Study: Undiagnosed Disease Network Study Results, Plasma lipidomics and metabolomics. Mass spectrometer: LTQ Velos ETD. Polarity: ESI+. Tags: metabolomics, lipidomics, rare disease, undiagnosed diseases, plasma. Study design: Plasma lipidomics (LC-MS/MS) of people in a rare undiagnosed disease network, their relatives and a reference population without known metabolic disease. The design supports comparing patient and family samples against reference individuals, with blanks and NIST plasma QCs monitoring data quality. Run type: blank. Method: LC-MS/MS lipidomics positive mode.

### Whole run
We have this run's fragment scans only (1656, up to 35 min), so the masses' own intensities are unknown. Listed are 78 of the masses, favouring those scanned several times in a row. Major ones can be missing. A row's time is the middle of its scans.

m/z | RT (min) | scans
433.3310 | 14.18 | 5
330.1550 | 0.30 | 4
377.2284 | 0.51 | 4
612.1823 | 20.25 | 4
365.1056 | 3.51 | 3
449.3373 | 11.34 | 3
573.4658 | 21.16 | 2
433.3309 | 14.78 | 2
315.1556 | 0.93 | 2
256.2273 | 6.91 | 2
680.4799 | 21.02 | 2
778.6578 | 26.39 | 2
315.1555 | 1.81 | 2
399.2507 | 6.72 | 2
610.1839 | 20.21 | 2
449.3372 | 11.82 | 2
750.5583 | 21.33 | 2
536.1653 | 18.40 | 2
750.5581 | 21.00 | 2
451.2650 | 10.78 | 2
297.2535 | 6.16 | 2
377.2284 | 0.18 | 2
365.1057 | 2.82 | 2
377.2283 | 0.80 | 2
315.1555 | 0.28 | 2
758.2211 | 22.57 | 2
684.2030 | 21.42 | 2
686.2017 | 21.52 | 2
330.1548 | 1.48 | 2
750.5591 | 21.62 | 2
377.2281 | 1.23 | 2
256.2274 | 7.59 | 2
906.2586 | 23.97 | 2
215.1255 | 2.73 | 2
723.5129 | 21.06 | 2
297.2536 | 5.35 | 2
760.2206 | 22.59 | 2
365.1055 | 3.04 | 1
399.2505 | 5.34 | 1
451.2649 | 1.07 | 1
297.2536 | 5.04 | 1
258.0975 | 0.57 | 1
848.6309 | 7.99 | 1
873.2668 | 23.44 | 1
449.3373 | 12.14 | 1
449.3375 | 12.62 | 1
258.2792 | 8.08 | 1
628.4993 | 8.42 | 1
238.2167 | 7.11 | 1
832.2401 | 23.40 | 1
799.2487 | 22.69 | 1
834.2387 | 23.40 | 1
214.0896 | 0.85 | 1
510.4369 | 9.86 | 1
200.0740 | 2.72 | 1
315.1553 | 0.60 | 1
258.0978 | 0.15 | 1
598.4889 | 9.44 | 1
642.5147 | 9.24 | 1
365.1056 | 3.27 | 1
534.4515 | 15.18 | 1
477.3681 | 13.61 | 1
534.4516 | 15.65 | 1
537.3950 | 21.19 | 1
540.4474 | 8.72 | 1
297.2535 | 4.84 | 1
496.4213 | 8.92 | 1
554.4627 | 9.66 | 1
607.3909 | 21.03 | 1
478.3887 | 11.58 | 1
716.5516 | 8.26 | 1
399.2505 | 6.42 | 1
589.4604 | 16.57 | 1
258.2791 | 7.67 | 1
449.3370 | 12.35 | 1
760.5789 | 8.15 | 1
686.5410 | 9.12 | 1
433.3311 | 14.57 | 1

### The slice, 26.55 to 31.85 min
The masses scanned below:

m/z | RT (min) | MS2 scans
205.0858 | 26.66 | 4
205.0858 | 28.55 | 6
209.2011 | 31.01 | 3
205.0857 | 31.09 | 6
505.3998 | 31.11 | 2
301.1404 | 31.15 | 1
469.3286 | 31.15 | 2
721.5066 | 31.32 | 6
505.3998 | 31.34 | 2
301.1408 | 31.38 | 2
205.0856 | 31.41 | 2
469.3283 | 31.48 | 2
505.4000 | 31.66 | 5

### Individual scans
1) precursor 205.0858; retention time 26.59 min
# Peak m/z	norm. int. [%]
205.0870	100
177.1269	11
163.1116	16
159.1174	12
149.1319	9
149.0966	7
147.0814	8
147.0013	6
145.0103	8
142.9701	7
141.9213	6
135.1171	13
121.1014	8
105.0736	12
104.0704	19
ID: Ion formula probably C12H13O3+. This scan alone may not settle the call.

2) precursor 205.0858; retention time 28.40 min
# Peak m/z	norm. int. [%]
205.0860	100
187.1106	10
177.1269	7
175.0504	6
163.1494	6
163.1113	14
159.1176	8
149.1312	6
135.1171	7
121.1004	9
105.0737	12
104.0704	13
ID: Ion formula C12H13O3+; adduct and structure open. This scan alone may not settle the call.

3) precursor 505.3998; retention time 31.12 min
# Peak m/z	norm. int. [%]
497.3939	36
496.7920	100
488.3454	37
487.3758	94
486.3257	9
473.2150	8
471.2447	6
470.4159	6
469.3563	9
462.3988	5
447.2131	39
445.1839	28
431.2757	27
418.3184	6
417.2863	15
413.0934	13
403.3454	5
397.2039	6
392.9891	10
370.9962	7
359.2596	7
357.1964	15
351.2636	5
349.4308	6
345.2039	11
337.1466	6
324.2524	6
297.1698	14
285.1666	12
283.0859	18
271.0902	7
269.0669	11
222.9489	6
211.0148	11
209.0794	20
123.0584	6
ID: Ion formula probably C30H53N2O4+. This scan alone may not settle the call. Much of the strong signal is not assigned to this ion.

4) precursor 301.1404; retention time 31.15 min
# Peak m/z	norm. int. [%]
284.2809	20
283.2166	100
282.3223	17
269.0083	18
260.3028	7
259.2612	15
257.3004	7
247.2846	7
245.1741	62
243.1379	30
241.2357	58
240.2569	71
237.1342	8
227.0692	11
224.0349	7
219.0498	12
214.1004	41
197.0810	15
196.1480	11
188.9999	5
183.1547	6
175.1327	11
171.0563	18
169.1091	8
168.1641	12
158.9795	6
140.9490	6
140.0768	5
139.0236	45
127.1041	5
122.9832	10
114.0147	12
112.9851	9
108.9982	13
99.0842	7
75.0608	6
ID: Ion formula probably C16H22NaO4+. This scan alone may not settle the call. Much of the strong signal is not assigned to this ion.

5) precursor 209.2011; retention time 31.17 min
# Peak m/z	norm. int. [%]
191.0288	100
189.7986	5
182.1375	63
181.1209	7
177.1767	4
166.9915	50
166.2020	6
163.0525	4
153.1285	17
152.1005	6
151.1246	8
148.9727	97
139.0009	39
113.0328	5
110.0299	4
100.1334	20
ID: Reads as siloxane background ion. This scan alone may not settle the call. Confidence 0.83.

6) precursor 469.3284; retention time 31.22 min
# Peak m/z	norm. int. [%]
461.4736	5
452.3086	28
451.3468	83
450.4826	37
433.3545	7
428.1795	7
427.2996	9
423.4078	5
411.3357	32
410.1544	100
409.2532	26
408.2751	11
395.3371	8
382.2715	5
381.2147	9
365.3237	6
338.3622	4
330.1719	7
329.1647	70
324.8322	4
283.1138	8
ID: Ion formula probably C28H46NaO4+. Another ion of the same compound would help confirm this.

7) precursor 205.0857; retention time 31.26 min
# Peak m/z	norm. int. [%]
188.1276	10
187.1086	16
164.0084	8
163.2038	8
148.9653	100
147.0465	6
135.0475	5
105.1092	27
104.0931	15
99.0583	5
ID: Ion formula probably C12H13O3+. This scan alone may not settle the call. Much of the strong signal is not assigned to this ion.

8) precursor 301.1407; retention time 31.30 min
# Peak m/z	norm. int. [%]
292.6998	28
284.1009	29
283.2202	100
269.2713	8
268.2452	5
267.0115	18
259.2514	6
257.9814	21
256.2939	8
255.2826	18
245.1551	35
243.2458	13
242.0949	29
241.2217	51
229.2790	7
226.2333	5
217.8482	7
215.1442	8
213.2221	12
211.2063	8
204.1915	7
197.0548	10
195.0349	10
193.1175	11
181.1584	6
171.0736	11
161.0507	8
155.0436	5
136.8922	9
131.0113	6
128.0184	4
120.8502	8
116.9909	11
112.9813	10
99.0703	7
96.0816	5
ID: Ion formula probably C16H22NaO4+. This scan alone may not settle the call. Much of the strong signal is not assigned to this ion.

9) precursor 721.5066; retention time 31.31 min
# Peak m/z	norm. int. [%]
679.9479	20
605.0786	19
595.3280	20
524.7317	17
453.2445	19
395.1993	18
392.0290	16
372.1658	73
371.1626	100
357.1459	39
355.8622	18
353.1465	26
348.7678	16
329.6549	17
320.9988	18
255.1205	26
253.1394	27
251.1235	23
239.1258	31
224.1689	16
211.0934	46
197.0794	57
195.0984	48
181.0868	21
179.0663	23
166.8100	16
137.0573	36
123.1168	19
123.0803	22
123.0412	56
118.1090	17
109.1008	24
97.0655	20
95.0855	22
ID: By mass alone: 123.1168 C9H15+, 109.1008 C8H13+, 97.0655 C6H9O+, 95.0855 C7H11+. No confident formula. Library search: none.

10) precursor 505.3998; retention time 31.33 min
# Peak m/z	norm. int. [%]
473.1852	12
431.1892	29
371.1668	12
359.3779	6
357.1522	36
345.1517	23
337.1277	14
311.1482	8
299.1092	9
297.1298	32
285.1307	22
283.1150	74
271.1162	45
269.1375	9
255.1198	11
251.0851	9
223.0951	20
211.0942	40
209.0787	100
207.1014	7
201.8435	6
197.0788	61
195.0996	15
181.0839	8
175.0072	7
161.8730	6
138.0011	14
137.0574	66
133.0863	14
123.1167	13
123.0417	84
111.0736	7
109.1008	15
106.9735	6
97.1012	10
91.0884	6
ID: By mass alone: 123.1167 C9H15+, 109.1008 C8H13+, 97.1012 C7H13+. No confident formula. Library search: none.

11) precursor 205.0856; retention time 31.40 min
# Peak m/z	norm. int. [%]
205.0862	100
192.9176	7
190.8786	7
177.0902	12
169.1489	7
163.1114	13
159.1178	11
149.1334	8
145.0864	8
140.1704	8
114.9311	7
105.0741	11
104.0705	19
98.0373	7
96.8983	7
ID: Ion formula probably C12H13O3+. This scan alone may not settle the call.

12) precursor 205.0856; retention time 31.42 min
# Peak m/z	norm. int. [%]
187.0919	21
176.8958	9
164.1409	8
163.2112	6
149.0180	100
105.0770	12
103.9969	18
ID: Ion formula probably C12H13O3+. Much of the strong signal is not assigned to this ion.

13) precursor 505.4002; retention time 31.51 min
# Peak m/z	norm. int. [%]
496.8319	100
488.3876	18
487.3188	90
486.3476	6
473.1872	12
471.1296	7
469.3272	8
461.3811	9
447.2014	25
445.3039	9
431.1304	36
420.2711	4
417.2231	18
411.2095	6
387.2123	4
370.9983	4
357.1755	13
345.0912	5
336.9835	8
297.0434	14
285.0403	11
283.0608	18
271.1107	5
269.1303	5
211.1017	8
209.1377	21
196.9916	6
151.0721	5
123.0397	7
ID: Ion formula probably C30H53N2O4+. This scan alone may not settle the call. Much of the strong signal is not assigned to this ion.

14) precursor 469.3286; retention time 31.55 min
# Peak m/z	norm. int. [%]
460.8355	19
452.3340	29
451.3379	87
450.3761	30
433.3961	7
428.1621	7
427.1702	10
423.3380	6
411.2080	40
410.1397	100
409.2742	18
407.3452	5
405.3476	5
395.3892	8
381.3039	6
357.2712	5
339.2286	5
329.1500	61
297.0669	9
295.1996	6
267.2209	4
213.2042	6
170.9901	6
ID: Ion formula probably C28H46NaO4+. Another ion of the same compound would help confirm this. Much of the strong signal is not assigned to this ion.

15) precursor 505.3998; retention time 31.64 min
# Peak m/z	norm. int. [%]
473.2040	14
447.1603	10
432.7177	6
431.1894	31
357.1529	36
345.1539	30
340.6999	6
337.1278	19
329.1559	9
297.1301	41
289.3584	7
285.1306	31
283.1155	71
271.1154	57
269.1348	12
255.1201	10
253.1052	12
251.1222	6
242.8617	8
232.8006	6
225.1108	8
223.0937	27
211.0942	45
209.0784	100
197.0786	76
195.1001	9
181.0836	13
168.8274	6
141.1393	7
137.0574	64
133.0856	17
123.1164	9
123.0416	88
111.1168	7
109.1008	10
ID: Ion formula probably C30H53N2O4+. This scan alone may not settle the call. Much of the strong signal is not assigned to this ion.

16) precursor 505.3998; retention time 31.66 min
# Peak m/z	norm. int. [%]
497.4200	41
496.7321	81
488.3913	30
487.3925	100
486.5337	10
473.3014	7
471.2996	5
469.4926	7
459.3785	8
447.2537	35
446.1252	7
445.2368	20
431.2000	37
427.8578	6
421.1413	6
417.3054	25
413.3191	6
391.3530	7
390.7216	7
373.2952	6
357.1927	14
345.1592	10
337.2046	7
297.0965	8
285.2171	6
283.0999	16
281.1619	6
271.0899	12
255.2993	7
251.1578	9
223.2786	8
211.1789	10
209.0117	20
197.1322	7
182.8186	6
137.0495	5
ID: Ion formula probably C30H53N2O4+. Much of the strong signal is not assigned to this ion.

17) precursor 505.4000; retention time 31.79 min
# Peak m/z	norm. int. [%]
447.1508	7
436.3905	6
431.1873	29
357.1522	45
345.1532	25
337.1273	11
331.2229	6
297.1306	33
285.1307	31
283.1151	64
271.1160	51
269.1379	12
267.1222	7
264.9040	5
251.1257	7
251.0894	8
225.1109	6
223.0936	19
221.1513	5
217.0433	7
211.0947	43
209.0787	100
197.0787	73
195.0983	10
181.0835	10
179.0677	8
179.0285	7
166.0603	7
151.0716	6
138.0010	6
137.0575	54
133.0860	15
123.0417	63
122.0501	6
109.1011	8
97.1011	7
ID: Ion formula probably C30H53N2O4+. This scan alone may not settle the call. Much of the strong signal is not assigned to this ion.

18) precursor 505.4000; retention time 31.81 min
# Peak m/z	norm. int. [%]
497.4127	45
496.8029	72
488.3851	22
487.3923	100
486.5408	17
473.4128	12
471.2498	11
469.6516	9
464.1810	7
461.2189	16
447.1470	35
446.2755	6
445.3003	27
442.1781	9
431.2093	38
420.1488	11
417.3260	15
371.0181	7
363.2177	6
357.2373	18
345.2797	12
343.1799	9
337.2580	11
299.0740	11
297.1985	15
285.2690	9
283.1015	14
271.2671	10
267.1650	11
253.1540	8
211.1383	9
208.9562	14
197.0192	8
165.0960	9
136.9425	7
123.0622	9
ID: Ion formula probably C30H53N2O4+. Much of the strong signal is not assigned to this ion.

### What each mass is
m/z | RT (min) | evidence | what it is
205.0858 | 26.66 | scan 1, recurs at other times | tentatively C12H13O3+ (perhaps background, or a peak's tail)
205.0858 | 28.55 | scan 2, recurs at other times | probably C12H13O3+ (perhaps background, or a peak's tail)
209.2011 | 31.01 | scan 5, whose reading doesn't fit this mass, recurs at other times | no label (perhaps background, or a peak's tail)
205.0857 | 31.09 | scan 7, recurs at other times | tentatively C12H13O3+ (the spectrum may be mixed) (perhaps background, or a peak's tail)
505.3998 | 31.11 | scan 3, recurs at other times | tentatively C30H53N2O4+ (the spectrum may be mixed) (perhaps background, or a peak's tail)
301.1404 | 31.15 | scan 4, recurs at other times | tentatively C16H22NaO4+ (the spectrum may be mixed) (perhaps background, or a peak's tail)
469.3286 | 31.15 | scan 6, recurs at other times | tentatively C28H46NaO4+ (perhaps background, or a peak's tail)
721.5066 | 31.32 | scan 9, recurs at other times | no label (perhaps background, or a peak's tail)
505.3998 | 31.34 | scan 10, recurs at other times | no label (perhaps background, or a peak's tail)
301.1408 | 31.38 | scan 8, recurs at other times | tentatively C16H22NaO4+ (the spectrum may be mixed) (perhaps background, or a peak's tail)
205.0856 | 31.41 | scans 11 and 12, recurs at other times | tentatively C12H13O3+ (perhaps background, or a peak's tail)
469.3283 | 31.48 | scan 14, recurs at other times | tentatively C28H46NaO4+ (the spectrum may be mixed) (perhaps background, or a peak's tail)
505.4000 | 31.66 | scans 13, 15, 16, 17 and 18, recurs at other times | tentatively C30H53N2O4+ (the spectrum may be mixed) (perhaps background, or a peak's tail)